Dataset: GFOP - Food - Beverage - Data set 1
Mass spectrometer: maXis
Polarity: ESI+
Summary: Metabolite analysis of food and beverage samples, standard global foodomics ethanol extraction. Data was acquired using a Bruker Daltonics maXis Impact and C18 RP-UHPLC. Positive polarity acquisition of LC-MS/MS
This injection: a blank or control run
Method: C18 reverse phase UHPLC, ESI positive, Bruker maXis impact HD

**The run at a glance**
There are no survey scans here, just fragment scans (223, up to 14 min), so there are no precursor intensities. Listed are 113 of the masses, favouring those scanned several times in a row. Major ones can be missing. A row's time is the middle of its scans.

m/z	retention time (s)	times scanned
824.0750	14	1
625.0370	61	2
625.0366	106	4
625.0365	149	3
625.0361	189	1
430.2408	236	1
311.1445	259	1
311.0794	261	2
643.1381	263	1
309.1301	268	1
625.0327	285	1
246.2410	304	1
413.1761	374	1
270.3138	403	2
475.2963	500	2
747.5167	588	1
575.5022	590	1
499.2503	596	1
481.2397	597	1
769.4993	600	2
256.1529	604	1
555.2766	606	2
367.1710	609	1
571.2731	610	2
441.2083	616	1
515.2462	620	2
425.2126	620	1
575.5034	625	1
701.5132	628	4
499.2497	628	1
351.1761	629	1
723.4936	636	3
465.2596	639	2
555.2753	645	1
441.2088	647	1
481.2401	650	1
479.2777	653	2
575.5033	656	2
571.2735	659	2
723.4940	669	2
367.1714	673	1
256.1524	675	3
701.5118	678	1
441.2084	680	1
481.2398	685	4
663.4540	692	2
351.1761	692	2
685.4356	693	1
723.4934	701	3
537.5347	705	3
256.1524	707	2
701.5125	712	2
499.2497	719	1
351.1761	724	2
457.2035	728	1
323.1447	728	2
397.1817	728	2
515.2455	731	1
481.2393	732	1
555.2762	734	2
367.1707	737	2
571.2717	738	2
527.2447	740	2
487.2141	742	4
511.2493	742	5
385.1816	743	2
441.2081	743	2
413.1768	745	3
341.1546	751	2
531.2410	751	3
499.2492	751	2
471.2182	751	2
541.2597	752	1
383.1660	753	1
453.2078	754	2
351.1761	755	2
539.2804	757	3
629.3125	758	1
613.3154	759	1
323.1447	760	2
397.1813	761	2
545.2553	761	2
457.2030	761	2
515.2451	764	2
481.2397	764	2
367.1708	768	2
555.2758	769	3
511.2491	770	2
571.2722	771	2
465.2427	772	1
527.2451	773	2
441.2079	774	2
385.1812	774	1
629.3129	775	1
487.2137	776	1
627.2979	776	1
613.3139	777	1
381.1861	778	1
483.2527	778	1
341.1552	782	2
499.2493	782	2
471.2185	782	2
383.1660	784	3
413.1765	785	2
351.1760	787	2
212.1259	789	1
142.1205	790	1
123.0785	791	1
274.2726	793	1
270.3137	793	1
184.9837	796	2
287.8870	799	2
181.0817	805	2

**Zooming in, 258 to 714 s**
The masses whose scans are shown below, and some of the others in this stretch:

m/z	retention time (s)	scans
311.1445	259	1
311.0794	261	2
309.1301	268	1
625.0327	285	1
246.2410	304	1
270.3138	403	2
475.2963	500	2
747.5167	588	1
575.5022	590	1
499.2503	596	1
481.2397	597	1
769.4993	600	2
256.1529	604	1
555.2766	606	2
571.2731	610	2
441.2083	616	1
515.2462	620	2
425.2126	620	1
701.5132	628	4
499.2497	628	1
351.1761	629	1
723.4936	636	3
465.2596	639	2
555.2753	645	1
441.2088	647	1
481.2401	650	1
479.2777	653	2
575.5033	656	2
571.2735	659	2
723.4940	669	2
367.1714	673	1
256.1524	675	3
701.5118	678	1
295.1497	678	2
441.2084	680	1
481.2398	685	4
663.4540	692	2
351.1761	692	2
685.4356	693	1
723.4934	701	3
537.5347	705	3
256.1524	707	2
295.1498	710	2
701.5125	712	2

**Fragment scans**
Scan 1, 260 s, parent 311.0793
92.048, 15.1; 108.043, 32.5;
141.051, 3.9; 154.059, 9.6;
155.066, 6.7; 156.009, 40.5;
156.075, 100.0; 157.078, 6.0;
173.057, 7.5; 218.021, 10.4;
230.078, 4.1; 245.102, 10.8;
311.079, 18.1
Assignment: Putatively Sulfadoxine (C12H14N4O4S, [M+H]+): COc1ncnc(NS(=O)(=O)c2ccc(N)cc2)c1OC Ambiguous: Sulfadimethoxine (COc1cc(NS(=O)(=O)c2ccc(N)cc2)nc(OC)n1) fits too.
Annotated peaks:
- 156.009: C4H4N4OS+•
- 173.057: C6H9N2O4+
- 311.079: C12H15N4O4S+ (precursor)

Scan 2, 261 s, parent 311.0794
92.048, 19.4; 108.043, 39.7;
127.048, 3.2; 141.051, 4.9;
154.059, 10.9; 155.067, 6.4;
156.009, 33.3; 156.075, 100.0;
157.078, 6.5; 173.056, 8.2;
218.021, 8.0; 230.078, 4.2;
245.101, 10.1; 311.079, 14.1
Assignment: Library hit: Sulfadoxine; C12H14N4O4S; [M+H]+; COc1ncnc(NS(=O)(=O)c2ccc(N)cc2)c1OC. Alternative with the same formula: Sulfadimethoxine (COc1cc(NS(=O)(=O)c2ccc(N)cc2)nc(OC)n1). Class: Benzene and substituted derivatives.
Annotated peaks:
- 156.009: C4H4N4OS+•
- 173.056: C6H9N2O4+
- 311.079: C12H15N4O4S+ (precursor)

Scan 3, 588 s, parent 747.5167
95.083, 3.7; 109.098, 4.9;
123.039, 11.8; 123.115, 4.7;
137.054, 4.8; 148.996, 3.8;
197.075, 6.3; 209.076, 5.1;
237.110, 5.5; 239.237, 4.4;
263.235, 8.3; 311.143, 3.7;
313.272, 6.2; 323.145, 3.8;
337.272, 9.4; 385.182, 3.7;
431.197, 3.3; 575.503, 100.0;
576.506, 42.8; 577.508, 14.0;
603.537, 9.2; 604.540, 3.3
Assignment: Ion C40H76O10P+, likely [M+H]+ of C40H75O10P; structure open.
Annotated peaks:
- 239.237: C16H31O+
- 313.272: C19H37O3+
- 337.272: C21H37O3+
- 575.503: C37H67O4+
- 603.537: C39H71O4+

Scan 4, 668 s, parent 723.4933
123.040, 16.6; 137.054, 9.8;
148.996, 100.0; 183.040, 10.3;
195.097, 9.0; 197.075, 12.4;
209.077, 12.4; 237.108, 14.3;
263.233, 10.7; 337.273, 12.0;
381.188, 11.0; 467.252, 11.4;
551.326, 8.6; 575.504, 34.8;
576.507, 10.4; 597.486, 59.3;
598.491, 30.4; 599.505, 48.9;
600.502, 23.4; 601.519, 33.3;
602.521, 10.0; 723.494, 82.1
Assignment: Tentative composition C39H73NaO8P+. Likely class: Glycerophospholipids.
Annotated peaks:
- 263.233: C16H32NaO+
- 467.252: C23H41NaO6P+
- 598.491: C37H67NaO4+•
- 599.505: C37H68NaO4+
- 601.519: C37H70NaO4+
- 723.494: C39H73NaO8P+ (precursor)

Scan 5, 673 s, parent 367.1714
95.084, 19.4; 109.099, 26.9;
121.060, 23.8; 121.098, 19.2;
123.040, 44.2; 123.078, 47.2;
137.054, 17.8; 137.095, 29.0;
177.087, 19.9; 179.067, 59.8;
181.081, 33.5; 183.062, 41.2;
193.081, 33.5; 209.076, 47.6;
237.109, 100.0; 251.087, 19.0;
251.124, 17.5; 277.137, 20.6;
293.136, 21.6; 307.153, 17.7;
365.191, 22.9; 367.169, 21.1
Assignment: Ion C17H28NaO7+, likely [M+Na]+ of C17H28O7; structure open. A better scan would help confirm this.
Annotated peaks:
- 137.095: C7H14NaO+
- 183.062: C7H12NaO4+
- 293.136: C14H22NaO5+ (C3H6O2 lost)
- 367.169: C17H28NaO7+ (precursor)

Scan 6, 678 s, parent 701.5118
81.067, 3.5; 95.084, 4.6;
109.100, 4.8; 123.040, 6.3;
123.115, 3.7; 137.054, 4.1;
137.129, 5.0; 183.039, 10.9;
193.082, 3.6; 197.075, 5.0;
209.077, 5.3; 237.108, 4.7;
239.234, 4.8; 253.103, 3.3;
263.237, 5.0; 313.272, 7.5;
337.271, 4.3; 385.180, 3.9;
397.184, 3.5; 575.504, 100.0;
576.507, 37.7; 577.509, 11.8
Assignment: [M+H]+ of C39H73O8P; a weak lead is CCCCCC=CCC=CCCCCCCCC(=O)OCC(COP(=O)(O)OCC)OC(=O)CCCCCCCCCCCCCCC or something close to it. Likely class: Glycerophospholipids. A better scan would help confirm this.
Annotated peaks:
- 263.237: C18H31O+
- 313.272: C19H37O3+
- 575.504: C37H67O4+

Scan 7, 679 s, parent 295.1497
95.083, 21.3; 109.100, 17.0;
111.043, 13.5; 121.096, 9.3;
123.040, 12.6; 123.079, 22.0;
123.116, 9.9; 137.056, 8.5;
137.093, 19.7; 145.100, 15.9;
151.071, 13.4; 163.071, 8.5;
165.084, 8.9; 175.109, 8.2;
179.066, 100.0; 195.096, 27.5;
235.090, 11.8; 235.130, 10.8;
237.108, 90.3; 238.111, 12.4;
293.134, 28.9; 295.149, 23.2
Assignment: Fragments with one fitting formula: 123.116 C9H15+, 121.096 C4H13N2O2+.

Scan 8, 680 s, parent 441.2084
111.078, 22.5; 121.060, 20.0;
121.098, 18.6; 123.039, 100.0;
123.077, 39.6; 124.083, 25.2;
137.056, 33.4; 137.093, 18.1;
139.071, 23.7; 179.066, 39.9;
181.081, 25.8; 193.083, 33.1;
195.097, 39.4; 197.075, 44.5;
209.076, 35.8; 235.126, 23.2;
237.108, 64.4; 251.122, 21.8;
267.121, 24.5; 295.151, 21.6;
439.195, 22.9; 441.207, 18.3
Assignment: No confident match or formula.

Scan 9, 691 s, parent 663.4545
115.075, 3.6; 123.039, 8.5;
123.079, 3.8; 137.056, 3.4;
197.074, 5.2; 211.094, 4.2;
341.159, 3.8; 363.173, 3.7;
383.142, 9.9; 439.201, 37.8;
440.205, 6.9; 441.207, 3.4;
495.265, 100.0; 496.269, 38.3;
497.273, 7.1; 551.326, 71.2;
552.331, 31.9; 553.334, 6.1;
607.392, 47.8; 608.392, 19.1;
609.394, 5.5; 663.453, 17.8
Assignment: [M+H]+ of Tris(2,4-di-tert-butylphenyl)phosphate (C42H63O4P); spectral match. CC(C)(C)c1ccc(OP(=O)(Oc2ccc(C(C)(C)C)cc2C(C)(C)C)Oc2ccc(C(C)(C)C)cc2C(C)(C)C)c(C(C)(C)C)c1. Compound class: Organic acids and derivatives > Organic phosphoric acids and derivatives.
Annotated peaks:
- 383.142: C22H24O4P+
- 439.201: C26H32O4P+
- 495.265: C30H40O4P+
- 551.326: C34H48O4P+
- 607.392: C38H56O4P+ (C4H8 lost)
- 663.453: C42H64O4P+ (precursor)

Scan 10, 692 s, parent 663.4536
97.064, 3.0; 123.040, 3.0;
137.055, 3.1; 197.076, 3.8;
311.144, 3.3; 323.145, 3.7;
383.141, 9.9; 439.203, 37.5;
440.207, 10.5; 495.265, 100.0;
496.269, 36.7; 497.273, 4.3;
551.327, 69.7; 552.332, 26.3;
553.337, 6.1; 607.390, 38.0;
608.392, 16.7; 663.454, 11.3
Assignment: Putatively Tris(2,4-di-tert-butylphenyl)phosphate (C42H63O4P, [M+H]+): c1c(C(C)(C)C)ccc(OP(=O)(Oc2ccc(C(C)(C)C)cc2C(C)(C)C)Oc2ccc(C(C)(C)C)cc2C(C)(C)C)c1C(C)(C)C.
Annotated peaks:
- 383.141: C22H24O4P+
- 439.203: C26H32O4P+
- 495.265: C30H40O4P+
- 551.327: C34H48O4P+
- 607.390: C38H56O4P+ (C4H8 lost)
- 663.454: C42H64O4P+ (precursor)

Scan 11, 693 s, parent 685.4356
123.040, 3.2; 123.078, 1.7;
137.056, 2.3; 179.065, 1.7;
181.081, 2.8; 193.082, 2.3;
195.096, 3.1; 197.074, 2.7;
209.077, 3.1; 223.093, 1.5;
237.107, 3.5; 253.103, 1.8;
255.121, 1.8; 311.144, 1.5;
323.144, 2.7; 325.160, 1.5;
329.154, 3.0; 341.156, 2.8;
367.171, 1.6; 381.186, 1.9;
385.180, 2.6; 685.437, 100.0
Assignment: Elutes with scan 9, and together they fit one molecule, C42H63O4P, as [M+H]+ there and [M+Na]+ here. So this ion is probably C42H63NaO4P+.

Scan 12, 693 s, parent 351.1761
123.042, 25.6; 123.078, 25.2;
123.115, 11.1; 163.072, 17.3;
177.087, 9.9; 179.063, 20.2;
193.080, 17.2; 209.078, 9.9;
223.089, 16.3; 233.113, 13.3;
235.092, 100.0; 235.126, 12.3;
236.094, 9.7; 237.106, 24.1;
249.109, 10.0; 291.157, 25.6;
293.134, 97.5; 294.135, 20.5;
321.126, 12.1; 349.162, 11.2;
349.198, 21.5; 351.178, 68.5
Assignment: Tentative composition C17H28NaO6+. A better scan would help confirm this.

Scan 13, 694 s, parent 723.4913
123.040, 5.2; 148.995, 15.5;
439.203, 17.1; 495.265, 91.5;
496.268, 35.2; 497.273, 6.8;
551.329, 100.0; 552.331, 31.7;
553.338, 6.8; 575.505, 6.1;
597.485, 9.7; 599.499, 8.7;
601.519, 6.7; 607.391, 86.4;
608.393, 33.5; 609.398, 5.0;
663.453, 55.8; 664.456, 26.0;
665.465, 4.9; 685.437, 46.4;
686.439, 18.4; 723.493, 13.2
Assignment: Tentative composition C41H72O8P+. A better scan would help confirm this. Some main peaks are unassigned, so the spectrum may be mixed.

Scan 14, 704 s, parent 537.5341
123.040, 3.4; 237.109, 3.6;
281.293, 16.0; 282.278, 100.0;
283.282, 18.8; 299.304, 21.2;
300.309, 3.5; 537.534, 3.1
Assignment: Tentative composition C34H69N2O2+. The call may need more than this one scan.
Chance of each structure for C34H68N2O2 [M+H]+:
- N-[2-(hexadecanoylamino)ethyl]hexadecanamide, CCCCCCCCCCCCCCCC(=O)NCCNC(=O)CCCCCCCCCCCCCCC, p=36%
- not listed, p=64%
Annotated peaks:
- 282.278: C18H36NO+
- 299.304: C18H39N2O+
- 537.534: C34H69N2O2+ (precursor)

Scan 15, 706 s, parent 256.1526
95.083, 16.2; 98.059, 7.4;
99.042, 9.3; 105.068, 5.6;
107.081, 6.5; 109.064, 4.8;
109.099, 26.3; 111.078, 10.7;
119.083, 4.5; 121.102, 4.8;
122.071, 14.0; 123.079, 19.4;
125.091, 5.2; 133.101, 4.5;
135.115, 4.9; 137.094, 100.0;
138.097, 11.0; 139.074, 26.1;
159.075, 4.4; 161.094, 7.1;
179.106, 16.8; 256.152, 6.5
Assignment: Fragments with one fitting formula: 122.071 C6H8N3+, 107.081 C3H11N2O2+.

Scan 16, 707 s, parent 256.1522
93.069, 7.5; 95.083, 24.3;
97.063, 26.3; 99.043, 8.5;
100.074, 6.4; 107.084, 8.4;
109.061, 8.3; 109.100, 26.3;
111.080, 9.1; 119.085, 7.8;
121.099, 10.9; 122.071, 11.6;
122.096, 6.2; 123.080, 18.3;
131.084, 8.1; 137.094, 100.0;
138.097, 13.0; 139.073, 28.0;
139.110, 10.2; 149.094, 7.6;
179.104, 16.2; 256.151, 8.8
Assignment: Fragments with one fitting formula: 122.096 C8H12N+, 122.071 C6H8N3+, 119.085 C9H11+.

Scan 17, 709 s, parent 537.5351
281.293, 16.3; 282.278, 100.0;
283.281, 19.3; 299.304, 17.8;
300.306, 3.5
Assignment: [M+H]+ of C34H68N2O2; a weak lead is N-[2-(hexadecanoylamino)ethyl]hexadecanamide, CCCCCCCCCCCCCCCC(=O)NCCNC(=O)CCCCCCCCCCCCCCC or something close to it.
Annotated peaks:
- 281.293: C18H37N2+
- 282.278: C18H36NO+
- 299.304: C18H39N2O+

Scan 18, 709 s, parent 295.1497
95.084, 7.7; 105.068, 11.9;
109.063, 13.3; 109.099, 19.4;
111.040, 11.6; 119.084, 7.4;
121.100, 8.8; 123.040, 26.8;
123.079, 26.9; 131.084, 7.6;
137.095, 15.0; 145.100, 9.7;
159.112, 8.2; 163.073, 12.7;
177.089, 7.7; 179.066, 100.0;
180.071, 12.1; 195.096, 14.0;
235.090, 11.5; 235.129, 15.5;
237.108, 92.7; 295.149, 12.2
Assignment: Tentative composition C14H24NaO5+. A better scan would help confirm this.

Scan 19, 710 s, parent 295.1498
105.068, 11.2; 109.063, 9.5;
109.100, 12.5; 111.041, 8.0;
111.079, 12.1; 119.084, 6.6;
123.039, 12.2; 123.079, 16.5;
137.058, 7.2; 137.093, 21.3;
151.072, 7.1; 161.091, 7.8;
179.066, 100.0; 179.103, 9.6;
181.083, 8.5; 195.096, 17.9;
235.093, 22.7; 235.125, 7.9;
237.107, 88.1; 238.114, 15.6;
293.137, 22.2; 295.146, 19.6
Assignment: Tentative composition C14H24NaO5+. A better scan would help confirm this.

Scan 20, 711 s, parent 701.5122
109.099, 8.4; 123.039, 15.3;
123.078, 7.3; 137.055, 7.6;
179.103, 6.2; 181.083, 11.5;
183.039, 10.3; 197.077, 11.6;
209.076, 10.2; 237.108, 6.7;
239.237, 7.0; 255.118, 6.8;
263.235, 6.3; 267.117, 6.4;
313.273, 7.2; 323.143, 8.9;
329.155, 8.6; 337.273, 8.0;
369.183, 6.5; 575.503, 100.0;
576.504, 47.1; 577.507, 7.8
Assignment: [M+H]+ of C39H73O8P; a weak lead is CCCCCC=CCC=CCCCCCCCC(=O)OCC(COP(=O)(O)OCC)OC(=O)CCCCCCCCCCCCCCC or something close to it. Likely class: Glycerophospholipids.
Annotated peaks:
- 239.237: C16H31O+
- 313.273: C19H37O3+
- 337.273: C21H37O3+
- 575.503: C37H67O4+

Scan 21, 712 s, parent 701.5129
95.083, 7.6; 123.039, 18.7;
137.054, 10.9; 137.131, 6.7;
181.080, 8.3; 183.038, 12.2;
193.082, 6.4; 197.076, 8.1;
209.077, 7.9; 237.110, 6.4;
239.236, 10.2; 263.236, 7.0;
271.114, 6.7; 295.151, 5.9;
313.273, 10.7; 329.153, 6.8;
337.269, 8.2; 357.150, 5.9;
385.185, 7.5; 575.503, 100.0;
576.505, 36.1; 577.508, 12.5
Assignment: [M+H]+ of C39H73O8P; a weak lead is CCCCCC=CCC=CCCCCCCCC(=O)OCC(COP(=O)(O)OCC)OC(=O)CCCCCCCCCCCCCCC or something close to it. Likely class: Glycerophospholipids.
Annotated peaks:
- 239.236: C16H31O+
- 263.236: C18H31O+
- 313.273: C19H37O3+
- 575.503: C37H67O4+

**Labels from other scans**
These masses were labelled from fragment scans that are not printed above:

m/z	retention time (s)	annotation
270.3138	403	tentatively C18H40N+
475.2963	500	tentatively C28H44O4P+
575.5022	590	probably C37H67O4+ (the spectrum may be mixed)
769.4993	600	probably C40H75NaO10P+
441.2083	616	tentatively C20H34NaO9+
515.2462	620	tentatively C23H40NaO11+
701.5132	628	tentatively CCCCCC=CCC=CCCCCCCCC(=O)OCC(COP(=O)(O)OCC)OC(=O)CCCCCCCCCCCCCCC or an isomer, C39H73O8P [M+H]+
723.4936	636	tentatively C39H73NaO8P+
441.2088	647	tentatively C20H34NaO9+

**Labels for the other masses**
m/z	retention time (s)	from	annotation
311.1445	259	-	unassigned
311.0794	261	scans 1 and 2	putatively Sulfadoxine or an isomer, C12H14N4O4S [M+H]+, often an added standard
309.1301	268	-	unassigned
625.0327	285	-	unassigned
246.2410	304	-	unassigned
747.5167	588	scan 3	probably C40H75O10P [M+H]+
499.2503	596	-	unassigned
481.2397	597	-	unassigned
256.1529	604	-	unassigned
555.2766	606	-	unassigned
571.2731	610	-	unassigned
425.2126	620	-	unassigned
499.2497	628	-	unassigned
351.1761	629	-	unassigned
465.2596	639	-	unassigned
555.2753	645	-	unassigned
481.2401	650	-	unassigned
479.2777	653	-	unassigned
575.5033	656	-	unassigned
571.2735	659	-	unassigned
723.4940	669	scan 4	tentatively C39H73NaO8P+
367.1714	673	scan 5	probably C17H28O7 [M+Na]+
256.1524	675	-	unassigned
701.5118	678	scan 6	tentatively CCCCCC=CCC=CCCCCCCCC(=O)OCC(COP(=O)(O)OCC)OC(=O)CCCCCCCCCCCCCCC or an isomer, C39H73O8P [M+H]+
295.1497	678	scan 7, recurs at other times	unassigned (perhaps background, or a peak's tail)
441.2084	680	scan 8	unassigned
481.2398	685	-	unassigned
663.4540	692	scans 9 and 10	putatively Tris(2,4-di-tert-butylphenyl)phosphate, C42H63O4P [M+H]+, usually a lab contaminant
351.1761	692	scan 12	tentatively C17H28NaO6+
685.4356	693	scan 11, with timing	probably [M+Na]+ of the molecule that gives 663.4540 (putatively Tris(2,4-di-tert-butylphenyl)phosphate), usually a lab contaminant
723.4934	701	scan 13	tentatively C41H72O8P+ (the spectrum may be mixed)
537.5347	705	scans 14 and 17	tentatively N-[2-(hexadecanoylamino)ethyl]hexadecanamide or an isomer, C34H68N2O2 [M+H]+, usually a lab contaminant
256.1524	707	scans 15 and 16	unassigned
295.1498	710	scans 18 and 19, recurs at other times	tentatively C14H24NaO5+ (perhaps background, or a peak's tail)
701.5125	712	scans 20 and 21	tentatively CCCCCC=CCC=CCCCCCCCC(=O)OCC(COP(=O)(O)OCC)OC(=O)CCCCCCCCCCCCCCC or an isomer, C39H73O8P [M+H]+

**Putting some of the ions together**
- At 692 s, 2 masses probably come from one molecule, putatively Tris(2,4-di-tert-butylphenyl)phosphate (C42H63O4P), usually a lab contaminant: 663.4540 [M+H]+ and 685.4356 [M+Na]+.